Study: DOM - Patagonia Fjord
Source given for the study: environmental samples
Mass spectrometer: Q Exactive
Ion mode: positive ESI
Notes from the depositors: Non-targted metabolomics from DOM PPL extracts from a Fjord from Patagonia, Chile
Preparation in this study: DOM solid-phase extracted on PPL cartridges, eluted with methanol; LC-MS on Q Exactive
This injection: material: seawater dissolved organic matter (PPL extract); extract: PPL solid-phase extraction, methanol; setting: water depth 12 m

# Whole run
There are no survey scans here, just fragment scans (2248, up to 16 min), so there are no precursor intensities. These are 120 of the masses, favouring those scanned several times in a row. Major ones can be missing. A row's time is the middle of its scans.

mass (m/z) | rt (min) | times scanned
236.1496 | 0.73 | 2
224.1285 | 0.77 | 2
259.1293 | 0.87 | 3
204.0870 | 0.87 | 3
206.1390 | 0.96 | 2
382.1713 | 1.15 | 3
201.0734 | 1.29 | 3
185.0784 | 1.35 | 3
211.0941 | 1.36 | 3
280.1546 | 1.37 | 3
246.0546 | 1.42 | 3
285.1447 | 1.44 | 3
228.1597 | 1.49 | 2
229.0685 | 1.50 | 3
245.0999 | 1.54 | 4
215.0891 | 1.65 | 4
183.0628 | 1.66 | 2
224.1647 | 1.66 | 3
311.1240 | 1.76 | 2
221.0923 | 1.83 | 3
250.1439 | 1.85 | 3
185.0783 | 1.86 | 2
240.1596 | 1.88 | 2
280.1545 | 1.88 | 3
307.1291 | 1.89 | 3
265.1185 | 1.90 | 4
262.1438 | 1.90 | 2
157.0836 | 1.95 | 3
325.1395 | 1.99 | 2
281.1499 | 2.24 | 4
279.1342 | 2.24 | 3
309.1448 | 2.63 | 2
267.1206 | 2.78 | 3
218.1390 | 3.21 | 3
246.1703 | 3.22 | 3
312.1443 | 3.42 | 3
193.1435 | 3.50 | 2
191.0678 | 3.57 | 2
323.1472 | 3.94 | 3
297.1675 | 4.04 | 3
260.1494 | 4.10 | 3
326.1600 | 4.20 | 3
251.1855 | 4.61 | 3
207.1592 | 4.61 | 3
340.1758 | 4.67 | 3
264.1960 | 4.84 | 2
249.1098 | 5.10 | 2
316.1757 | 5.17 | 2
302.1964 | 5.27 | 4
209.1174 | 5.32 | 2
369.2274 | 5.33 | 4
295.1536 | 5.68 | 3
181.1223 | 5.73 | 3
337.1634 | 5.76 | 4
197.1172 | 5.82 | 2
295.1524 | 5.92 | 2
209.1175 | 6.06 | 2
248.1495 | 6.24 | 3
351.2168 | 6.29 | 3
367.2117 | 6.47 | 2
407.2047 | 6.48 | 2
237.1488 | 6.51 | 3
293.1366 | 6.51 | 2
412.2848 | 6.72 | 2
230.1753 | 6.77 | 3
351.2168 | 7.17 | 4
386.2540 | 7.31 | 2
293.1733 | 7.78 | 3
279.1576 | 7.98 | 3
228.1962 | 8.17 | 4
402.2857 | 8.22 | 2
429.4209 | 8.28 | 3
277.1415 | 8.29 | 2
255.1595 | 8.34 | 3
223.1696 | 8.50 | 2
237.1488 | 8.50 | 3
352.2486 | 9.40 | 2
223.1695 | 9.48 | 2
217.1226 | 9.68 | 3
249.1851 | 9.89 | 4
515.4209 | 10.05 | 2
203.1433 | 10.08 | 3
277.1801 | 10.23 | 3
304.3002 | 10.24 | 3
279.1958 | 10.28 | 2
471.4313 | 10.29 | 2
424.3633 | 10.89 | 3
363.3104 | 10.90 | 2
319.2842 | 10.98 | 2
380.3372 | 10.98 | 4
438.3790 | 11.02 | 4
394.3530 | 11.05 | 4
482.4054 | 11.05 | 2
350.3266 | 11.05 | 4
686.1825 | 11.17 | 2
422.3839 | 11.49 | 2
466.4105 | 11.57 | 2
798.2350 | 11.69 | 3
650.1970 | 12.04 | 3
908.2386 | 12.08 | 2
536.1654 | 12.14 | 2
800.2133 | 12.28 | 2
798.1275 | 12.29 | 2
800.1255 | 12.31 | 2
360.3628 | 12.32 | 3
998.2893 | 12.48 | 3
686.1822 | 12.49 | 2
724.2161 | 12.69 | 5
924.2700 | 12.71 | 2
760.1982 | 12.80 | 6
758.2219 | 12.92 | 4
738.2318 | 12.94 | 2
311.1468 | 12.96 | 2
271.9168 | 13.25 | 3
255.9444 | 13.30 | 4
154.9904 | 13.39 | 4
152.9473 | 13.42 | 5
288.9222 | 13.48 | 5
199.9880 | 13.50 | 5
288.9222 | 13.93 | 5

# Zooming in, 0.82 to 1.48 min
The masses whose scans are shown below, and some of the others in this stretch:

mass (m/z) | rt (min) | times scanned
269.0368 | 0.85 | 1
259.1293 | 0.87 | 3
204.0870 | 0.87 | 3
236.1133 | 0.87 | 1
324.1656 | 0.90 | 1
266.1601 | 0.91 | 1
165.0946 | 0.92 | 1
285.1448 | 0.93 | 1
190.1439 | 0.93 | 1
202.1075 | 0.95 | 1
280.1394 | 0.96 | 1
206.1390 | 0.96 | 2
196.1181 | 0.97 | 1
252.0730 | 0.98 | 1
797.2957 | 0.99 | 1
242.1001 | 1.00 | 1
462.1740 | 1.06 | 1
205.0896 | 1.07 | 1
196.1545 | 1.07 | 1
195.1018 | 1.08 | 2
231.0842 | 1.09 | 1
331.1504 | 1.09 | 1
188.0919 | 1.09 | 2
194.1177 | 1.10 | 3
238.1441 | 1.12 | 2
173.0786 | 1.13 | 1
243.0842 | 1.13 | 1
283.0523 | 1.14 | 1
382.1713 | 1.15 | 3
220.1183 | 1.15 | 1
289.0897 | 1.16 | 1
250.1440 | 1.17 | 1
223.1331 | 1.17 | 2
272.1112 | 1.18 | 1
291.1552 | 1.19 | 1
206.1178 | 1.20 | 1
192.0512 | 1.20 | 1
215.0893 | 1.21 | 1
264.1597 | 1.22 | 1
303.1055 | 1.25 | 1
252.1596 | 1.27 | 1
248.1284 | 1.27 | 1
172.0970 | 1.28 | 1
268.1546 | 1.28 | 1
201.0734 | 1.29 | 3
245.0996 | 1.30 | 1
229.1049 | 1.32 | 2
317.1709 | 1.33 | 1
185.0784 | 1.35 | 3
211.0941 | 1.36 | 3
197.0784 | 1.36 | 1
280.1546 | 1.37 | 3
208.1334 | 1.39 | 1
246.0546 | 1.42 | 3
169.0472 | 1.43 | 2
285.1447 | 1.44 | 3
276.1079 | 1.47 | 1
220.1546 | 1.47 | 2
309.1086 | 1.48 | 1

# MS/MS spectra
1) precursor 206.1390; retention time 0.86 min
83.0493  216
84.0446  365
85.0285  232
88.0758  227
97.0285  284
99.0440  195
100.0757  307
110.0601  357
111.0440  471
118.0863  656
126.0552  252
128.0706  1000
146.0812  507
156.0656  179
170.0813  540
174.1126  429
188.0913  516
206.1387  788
Ion formula C9H20NO4+; adduct and structure open.
Peak assignments:
- 83.0493 C5H7O+
- 84.0446 C4H6NO+
- 85.0285 C4H5O2+
- 88.0758 C4H10NO+
- 97.0285 C5H5O2+
- 99.0440 C5H7O2+
- 100.0757 C5H10NO+
- 110.0601 C6H8NO+
- 111.0440 C6H7O2+
- 118.0863 C5H12NO2+ loss of C4H8O2
- 126.0552 C6H8NO2+
- 128.0706 C6H10NO2+
- 146.0812 C6H12NO3+ loss of C3H8O
- 174.1126 C8H16NO3+ loss of CH4O
- 206.1387 C9H20NO4+ (precursor)

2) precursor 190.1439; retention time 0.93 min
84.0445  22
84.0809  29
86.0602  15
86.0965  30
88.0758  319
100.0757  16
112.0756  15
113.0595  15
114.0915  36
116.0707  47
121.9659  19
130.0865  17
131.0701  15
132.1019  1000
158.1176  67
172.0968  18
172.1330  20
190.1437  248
Ion formula C9H20NO3+; adduct and structure open.
Peak assignments:
- 88.0758 C4H10NO+
- 116.0707 C5H10NO2+ loss of C4H10O
- 132.1019 C6H14NO2+ loss of C3H6O
- 158.1176 C8H16NO2+ loss of CH4O
- 190.1437 C9H20NO3+ (precursor)

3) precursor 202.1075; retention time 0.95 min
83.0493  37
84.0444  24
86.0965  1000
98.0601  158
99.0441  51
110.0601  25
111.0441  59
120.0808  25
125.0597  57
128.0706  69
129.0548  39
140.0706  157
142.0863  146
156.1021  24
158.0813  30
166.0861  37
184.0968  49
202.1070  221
Ion formula C9H16NO4+; adduct and structure open.
Peak assignments:
- 86.0965 C5H12N+
- 98.0601 C5H8NO+
- 99.0441 C5H7O2+
- 111.0441 C6H7O2+ loss of C3H9NO2
- 125.0597 C7H9O2+ loss of C2H7NO2
- 128.0706 C6H10NO2+ loss of C3H6O2
- 140.0706 C7H10NO2+ loss of C2H6O2
- 142.0863 C7H12NO2+ loss of C2H4O2
- 184.0968 C9H14NO3+ loss of H2O
- 202.1070 C9H16NO4+ (precursor)

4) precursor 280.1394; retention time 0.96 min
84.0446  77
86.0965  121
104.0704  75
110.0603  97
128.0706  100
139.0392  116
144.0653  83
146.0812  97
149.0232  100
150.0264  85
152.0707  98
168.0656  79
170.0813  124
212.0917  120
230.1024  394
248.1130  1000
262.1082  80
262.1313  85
Ion C11H22NO7+, likely [M+H]+ of C11H21NO7; structure open.
Peak assignments:
- 84.0446 C4H6NO+
- 86.0965 C5H12N+
- 104.0704 C4H10NO2+
- 110.0603 C6H8NO+
- 128.0706 C6H10NO2+
- 139.0392 C7H7O3+
- 144.0653 C6H10NO3+
- 146.0812 C6H12NO3+
- 149.0232 C8H5O3+
- 152.0707 C8H10NO2+
- 168.0656 C8H10NO3+
- 170.0813 C8H12NO3+
- 212.0917 C10H14NO4+
- 230.1024 C10H16NO5+
- 248.1130 C10H18NO6+ loss of CH4O

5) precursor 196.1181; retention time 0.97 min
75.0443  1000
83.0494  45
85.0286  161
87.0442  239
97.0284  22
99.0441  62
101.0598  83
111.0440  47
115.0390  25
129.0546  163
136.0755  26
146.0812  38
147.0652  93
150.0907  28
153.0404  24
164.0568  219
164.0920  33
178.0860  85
Ion C7H18NO5+, likely [M+NH4]+ of C7H14O5; structure open. Likely class: Organooxygen compounds.
Peak assignments:
- 75.0443 C3H7O2+
- 83.0494 C5H7O+
- 85.0286 C4H5O2+
- 87.0442 C4H7O2+
- 99.0441 C5H7O2+
- 101.0598 C5H9O2+
- 111.0440 C6H7O2+
- 129.0546 C6H9O3+
- 147.0652 C6H11O4+
Candidates for C7H14O5 [M+NH4]+, with the chance of each:
- 2-(dimethoxymethyl)oxolane-3,4-diol, COC(OC)C1OCC(O)C1O, p=0.04
- 5-(hydroxymethyl)-2,4-dimethoxyoxolan-3-ol, COC1OC(CO)C(OC)C1O, p=0.03
- 2-(hydroxymethyl)-4,5-dimethoxyoxolan-3-ol, COC1OC(CO)C(O)C1OC, p=0.03
- none of these, p=0.90

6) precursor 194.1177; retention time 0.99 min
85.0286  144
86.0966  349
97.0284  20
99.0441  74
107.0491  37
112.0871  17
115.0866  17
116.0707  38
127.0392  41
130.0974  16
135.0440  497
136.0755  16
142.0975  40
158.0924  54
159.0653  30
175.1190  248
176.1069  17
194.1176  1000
Ion formula C11H16NO2+; adduct and structure open.
Peak assignments:
- 85.0286 C4H5O2+
- 86.0966 C5H12N+
- 97.0284 C5H5O2+ loss of C6H11N
- 99.0441 C5H7O2+ loss of C6H9N
- 107.0491 C7H7O+ loss of C4H9NO
- 116.0707 C5H10NO2+ loss of C6H6
- 135.0440 C8H7O2+ loss of C3H9N
- 194.1176 C11H16NO2+ (precursor)

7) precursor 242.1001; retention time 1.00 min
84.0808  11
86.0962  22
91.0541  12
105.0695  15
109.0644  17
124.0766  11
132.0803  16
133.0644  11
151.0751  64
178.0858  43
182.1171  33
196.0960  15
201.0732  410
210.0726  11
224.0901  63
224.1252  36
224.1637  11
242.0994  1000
Best ion formula, uncertain: C9H17NNaO5+. This ion alone may not settle the call.
Peak assignments:
- 86.0962 C5H12N+
- 109.0644 C7H9O+
- 151.0751 C9H11O2+
- 201.0732 C7H14NaO5+ loss of C2H3N
- 224.0901 C9H15NNaO4+ loss of H2O
- 242.0994 C9H17NNaO5+ (precursor)

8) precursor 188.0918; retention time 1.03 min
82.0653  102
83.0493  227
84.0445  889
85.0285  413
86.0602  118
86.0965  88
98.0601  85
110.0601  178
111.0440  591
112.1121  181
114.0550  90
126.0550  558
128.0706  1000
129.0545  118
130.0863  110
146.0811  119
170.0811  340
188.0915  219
Ion formula C8H14NO4+; adduct and structure open.
Peak assignments:
- 82.0653 C5H8N+
- 83.0493 C5H7O+
- 84.0445 C4H6NO+
- 85.0285 C4H5O2+
- 86.0602 C4H8NO+
- 86.0965 C5H12N+
- 98.0601 C5H8NO+ loss of C3H6O3
- 110.0601 C6H8NO+ loss of C2H6O3
- 111.0440 C6H7O2+ loss of C2H7NO2
- 114.0550 C5H8NO2+ loss of C3H6O2
- 126.0550 C6H8NO2+ loss of C2H6O2
- 128.0706 C6H10NO2+ loss of C2H4O2
- 129.0545 C6H9O3+ loss of C2H5NO
- 130.0863 C6H12NO2+ loss of C2H2O2
- 146.0811 C6H12NO3+ loss of C2H2O
- 170.0811 C8H12NO3+ loss of H2O
- 188.0915 C8H14NO4+ (precursor)

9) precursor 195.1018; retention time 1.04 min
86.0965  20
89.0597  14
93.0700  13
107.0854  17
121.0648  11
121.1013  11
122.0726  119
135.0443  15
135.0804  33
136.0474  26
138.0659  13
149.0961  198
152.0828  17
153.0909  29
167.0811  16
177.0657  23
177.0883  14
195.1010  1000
Formula only (level 4): C11H14O3, [M+H]+.
Peak assignments:
- 93.0700 C7H9+
- 107.0854 C8H11+ loss of C3H4O3
- 121.0648 C8H9O+ loss of C3H6O2
- 122.0726 C8H10O+•
- 135.0443 C8H7O2+ loss of C3H8O
- 135.0804 C9H11O+ loss of C2H4O2
- 149.0961 C10H13O+ loss of CH2O2
- 153.0909 C9H13O2+ loss of C2H2O
- 195.1010 C11H15O3+ (precursor)

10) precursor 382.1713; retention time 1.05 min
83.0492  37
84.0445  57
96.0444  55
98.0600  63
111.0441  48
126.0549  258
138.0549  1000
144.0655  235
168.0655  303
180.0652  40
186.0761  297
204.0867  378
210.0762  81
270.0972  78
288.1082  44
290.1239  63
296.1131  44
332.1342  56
Ion C15H28NO10+, likely [M+H]+ of C15H27NO10; structure open.
Peak assignments:
- 84.0445 C4H6NO+
- 96.0444 C5H6NO+
- 98.0600 C5H8NO+
- 111.0441 C6H7O2+
- 126.0549 C6H8NO2+
- 138.0549 C7H8NO2+
- 144.0655 C6H10NO3+
- 168.0655 C8H10NO3+
- 186.0761 C8H12NO4+
- 204.0867 C8H14NO5+
- 210.0762 C10H12NO4+
- 270.0972 C12H16NO6+
- 288.1082 C12H18NO7+
- 290.1239 C12H20NO7+ loss of C3H8O3
- 296.1131 C14H18NO6+
- 332.1342 C14H22NO8+

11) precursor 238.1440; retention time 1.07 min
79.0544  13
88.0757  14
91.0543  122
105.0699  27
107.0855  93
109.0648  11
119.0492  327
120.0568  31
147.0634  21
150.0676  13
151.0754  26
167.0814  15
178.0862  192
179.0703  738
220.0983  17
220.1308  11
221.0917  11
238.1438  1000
Ion formula C13H20NO3+; adduct and structure open.
Peak assignments:
- 91.0543 C7H7+
- 107.0855 C8H11+
- 119.0492 C8H7O+
- 178.0862 C10H12NO2+ loss of C3H8O
- 179.0703 C10H11O3+ loss of C3H9N
- 238.1438 C13H20NO3+ (precursor)

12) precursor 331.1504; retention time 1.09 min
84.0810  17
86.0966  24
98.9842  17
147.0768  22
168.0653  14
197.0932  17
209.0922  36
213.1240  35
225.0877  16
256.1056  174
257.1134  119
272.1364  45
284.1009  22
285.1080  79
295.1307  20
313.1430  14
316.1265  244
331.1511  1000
Ion C14H23N2O7+, likely [M+H]+ of C14H22N2O7; structure open. Likely class: Carboxylic acids and derivatives.
Peak assignments:
- 84.0810 C5H10N+
- 86.0966 C5H12N+
- 147.0768 C5H11N2O3+
- 168.0653 C8H10NO3+
- 209.0922 C10H13N2O3+
- 213.1240 C10H17N2O3+
- 225.0877 C10H13N2O4+
- 256.1056 C11H16N2O5+•
- 257.1134 C11H17N2O5+ loss of C3H6O2
- 272.1364 C12H20N2O5+•
- 285.1080 C12H17N2O6+ loss of C2H6O
- 316.1265 C13H20N2O7+•
- 331.1511 C14H23N2O7+ (precursor)

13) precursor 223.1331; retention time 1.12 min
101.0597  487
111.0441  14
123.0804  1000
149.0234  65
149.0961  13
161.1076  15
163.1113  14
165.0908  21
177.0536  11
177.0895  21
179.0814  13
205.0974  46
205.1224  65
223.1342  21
Ion formula C13H19O3+; adduct and structure open.
Peak assignments:
- 101.0597 C5H9O2+
- 205.1224 C13H17O2+ loss of H2O
- 223.1342 C13H19O3+ (precursor)

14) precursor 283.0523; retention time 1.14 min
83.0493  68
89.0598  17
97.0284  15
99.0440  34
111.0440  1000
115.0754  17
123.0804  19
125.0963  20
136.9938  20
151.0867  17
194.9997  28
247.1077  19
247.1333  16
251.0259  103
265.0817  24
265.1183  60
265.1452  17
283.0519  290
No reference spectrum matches. Candidate ion formulas, none certain: C17H12ClO2+, score 0.89. If C17H12ClO2+: assigned product ions: 251.0259 C16H8ClO+, 111.0440 C6H7O2+, 83.0493 C5H7O+. Mass differences fit CH4O to 251.0259.

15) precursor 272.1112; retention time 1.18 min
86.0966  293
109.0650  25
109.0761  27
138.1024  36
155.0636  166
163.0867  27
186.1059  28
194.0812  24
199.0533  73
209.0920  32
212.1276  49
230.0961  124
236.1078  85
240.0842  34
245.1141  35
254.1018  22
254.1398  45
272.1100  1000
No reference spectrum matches. Formula: undetermined. Mass differences fit CH4O to 240.0842. Small ions: 138.1024 C7H12N3+, 109.0761 C6H9N2+, 109.0650 C7H9O+, 86.0966 C5H12N+. Possible markers: 86.0966 (leucine or isoleucine immonium).

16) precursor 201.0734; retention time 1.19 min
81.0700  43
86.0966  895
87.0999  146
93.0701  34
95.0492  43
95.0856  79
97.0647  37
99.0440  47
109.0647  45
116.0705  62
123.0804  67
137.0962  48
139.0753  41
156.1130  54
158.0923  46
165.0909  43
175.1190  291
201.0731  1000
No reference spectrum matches. Formula: undetermined.

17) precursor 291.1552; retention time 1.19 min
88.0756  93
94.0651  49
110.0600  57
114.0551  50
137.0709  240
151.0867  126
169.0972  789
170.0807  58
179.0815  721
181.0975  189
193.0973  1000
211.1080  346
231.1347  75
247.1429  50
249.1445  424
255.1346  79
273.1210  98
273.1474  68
Ion C12H23N2O6+, likely [M+H]+ of C12H22N2O6; structure open.
Peak assignments:
- 88.0756 C4H10NO+
- 94.0651 C6H8N+
- 110.0600 C6H8NO+
- 114.0551 C5H8NO2+
- 137.0709 C7H9N2O+
- 151.0867 C8H11N2O+
- 169.0972 C8H13N2O2+
- 170.0807 C8H12NO3+
- 179.0815 C9H11N2O2+
- 181.0975 C9H13N2O2+
- 193.0973 C10H13N2O2+
- 211.1080 C10H15N2O3+
- 231.1347 C10H19N2O4+ loss of C2H4O2
- 249.1445 C10H21N2O5+ loss of C2H2O
- 255.1346 C12H19N2O4+ loss of 2 H2O

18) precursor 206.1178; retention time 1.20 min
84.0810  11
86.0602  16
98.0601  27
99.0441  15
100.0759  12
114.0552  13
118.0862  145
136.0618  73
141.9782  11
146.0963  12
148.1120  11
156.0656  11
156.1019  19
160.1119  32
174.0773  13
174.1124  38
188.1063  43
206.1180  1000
Ion formula C12H16NO2+; adduct and structure open.
Peak assignments:
- 84.0810 C5H10N+
- 86.0602 C4H8NO+
- 98.0601 C5H8NO+
- 99.0441 C5H7O2+
- 100.0759 C5H10NO+
- 114.0552 C5H8NO2+ loss of C7H8
- 118.0862 C5H12NO2+ loss of C7H4
- 146.0963 C10H12N+ loss of C2H4O2
- 148.1120 C10H14N+ loss of C2H2O2
- 156.1019 C8H14NO2+ loss of C4H2
- 160.1119 C11H14N+ loss of CH2O2
- 188.1063 C12H14NO+ loss of H2O
- 206.1180 C12H16NO2+ (precursor)

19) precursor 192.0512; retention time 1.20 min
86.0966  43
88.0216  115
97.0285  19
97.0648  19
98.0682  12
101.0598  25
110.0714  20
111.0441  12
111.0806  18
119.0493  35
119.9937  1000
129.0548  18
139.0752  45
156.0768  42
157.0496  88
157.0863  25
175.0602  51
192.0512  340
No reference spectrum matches. Candidate ion formulas, none certain: C7H14NOS2+, score 0.31.

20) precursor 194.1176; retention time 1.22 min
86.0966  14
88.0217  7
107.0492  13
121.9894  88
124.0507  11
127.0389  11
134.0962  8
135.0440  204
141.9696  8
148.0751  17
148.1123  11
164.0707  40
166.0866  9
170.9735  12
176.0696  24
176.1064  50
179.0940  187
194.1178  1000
Ion C11H16NO2+, likely [M+H]+ of C11H15NO2; structure open.
Peak assignments:
- 86.0966 C5H12N+
- 107.0492 C7H7O+ loss of C4H9NO
- 135.0440 C8H7O2+ loss of C3H9N
- 148.0751 C9H10NO+ loss of C2H6O
- 148.1123 C10H14N+ loss of CH2O2
- 164.0707 C9H10NO2+ loss of C2H6
- 166.0866 C9H12NO2+ loss of C2H4
- 176.1064 C11H14NO+ loss of H2O
- 179.0940 C10H13NO2+•
- 194.1178 C11H16NO2+ (precursor)

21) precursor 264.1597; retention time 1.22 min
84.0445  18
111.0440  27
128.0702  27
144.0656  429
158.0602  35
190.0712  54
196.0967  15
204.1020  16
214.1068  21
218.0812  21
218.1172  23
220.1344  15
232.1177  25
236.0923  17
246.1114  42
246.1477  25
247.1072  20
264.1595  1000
Ion formula C15H22NO3+; adduct and structure open.
Peak assignments:
- 84.0445 C4H6NO+
- 111.0440 C6H7O2+
- 128.0702 C6H10NO2+
- 144.0656 C6H10NO3+
- 218.1172 C13H16NO2+ loss of C2H6O
- 264.1595 C15H22NO3+ (precursor)

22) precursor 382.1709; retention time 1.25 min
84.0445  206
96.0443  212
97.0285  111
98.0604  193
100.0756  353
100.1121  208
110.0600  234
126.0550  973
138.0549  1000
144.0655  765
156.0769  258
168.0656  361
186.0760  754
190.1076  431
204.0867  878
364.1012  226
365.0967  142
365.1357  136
Ion C15H28NO10+, likely [M+H]+ of C15H27NO10; structure open. Likely class: Organooxygen compounds.
Peak assignments:
- 84.0445 C4H6NO+
- 96.0443 C5H6NO+
- 97.0285 C5H5O2+
- 98.0604 C5H8NO+
- 100.0756 C5H10NO+
- 100.1121 C6H14N+
- 110.0600 C6H8NO+
- 126.0550 C6H8NO2+
- 138.0549 C7H8NO2+
- 144.0655 C6H10NO3+
- 168.0656 C8H10NO3+
- 186.0760 C8H12NO4+
- 190.1076 C8H16NO4+
- 204.0867 C8H14NO5+

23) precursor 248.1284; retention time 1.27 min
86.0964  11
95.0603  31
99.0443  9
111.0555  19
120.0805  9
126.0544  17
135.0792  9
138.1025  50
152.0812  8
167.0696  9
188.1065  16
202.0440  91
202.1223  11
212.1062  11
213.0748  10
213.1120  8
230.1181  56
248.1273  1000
Best ion formula, uncertain: C14H18NO3+.

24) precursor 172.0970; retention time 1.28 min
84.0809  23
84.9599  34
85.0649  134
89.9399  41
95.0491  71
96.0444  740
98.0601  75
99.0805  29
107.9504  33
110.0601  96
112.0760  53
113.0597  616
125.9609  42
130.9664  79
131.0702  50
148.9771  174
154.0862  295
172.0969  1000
Ion formula C8H14NO3+; adduct and structure open.
Peak assignments:
- 85.0649 C5H9O+ loss of C3H5NO2
- 95.0491 C6H7O+ loss of C2H7NO2
- 96.0444 C5H6NO+ loss of C3H8O2
- 98.0601 C5H8NO+ loss of C3H6O2
- 110.0601 C6H8NO+ loss of C2H6O2
- 112.0760 C6H10NO+ loss of C2H4O2
- 113.0597 C6H9O2+ loss of C2H5NO
- 131.0702 C6H11O3+ loss of C2H3N
- 154.0862 C8H12NO2+ loss of H2O
- 172.0969 C8H14NO3+ (precursor)

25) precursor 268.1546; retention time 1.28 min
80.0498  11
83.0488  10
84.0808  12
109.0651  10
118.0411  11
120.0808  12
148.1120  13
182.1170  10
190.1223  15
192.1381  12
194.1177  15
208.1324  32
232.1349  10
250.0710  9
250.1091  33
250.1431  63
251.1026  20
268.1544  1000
Ion formula C14H22NO4+; adduct and structure open.
Peak assignments:
- 80.0498 C5H6N+
- 83.0488 C5H7O+
- 84.0808 C5H10N+
- 109.0651 C7H9O+
- 118.0411 C8H6O+•
- 120.0808 C8H10N+
- 148.1120 C10H14N+
- 182.1170 C10H16NO2+ loss of C4H6O2
- 190.1223 C12H16NO+ loss of C2H6O3
- 192.1381 C12H18NO+ loss of C2H4O3
- 194.1177 C11H16NO2+ loss of C3H6O2
- 208.1324 C12H18NO2+ loss of C2H4O2
- 250.1431 C14H20NO3+ loss of H2O
- 268.1544 C14H22NO4+ (precursor)

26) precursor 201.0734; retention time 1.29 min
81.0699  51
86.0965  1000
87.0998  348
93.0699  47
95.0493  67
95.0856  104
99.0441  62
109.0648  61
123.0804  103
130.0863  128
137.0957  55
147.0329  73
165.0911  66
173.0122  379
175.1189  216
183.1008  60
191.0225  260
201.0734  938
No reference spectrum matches. Formula: undetermined.

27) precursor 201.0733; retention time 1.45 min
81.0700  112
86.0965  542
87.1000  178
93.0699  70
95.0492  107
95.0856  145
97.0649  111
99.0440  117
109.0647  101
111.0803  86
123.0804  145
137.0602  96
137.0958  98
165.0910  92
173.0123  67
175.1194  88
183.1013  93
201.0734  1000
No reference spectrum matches. Formula: undetermined.

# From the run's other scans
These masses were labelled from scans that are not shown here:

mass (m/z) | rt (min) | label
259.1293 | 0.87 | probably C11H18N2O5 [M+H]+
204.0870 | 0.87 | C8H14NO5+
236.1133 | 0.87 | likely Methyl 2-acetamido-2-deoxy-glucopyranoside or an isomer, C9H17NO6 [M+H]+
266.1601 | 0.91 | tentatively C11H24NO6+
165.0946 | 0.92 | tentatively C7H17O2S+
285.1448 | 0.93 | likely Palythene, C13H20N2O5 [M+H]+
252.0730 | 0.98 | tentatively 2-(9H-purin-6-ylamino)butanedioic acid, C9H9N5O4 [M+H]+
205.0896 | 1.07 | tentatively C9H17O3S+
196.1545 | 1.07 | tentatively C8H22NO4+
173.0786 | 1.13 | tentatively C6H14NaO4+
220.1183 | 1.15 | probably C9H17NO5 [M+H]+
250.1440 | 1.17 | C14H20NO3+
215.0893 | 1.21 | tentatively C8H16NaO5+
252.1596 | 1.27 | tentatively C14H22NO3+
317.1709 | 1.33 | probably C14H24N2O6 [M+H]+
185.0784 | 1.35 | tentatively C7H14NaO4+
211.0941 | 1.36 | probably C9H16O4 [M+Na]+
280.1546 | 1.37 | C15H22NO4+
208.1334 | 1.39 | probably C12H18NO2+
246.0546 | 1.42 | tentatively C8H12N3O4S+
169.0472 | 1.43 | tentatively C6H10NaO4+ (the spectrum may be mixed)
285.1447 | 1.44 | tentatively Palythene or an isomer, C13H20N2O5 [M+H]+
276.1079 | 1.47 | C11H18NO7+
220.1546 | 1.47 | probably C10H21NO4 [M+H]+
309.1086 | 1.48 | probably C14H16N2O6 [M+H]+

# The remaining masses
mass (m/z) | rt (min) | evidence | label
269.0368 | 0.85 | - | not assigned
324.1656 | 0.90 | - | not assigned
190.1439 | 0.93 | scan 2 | C9H20NO3+
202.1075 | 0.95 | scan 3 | C9H16NO4+
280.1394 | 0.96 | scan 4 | probably C11H21NO7 [M+H]+
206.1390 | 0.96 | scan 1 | C9H20NO4+
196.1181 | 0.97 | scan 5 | probably C7H14O5 [M+NH4]+
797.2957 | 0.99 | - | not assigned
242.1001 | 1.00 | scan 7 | tentatively C9H17NNaO5+
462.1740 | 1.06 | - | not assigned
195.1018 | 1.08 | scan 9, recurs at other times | probably C11H14O3 [M+H]+ (perhaps background, or a peak's tail)
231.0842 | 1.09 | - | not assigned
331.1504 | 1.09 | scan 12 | probably C14H22N2O7 [M+H]+
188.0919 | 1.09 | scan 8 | C8H14NO4+
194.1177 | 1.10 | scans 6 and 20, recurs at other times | probably C11H15NO2 [M+H]+ (perhaps background, or a peak's tail)
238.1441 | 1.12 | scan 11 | C13H20NO3+
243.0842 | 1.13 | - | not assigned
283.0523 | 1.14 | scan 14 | not assigned
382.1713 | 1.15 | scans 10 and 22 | probably C15H27NO10 [M+H]+
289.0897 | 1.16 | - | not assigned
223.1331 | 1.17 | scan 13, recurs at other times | C13H19O3+ (perhaps background, or a peak's tail)
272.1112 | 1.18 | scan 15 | not assigned
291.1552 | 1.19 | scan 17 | probably C12H22N2O6 [M+H]+
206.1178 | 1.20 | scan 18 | C12H16NO2+
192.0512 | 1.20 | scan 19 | not assigned
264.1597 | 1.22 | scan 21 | C15H22NO3+
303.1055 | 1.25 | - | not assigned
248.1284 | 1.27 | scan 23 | tentatively C14H18NO3+
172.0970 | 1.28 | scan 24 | C8H14NO3+
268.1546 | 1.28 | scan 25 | C14H22NO4+
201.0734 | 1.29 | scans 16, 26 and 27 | not assigned
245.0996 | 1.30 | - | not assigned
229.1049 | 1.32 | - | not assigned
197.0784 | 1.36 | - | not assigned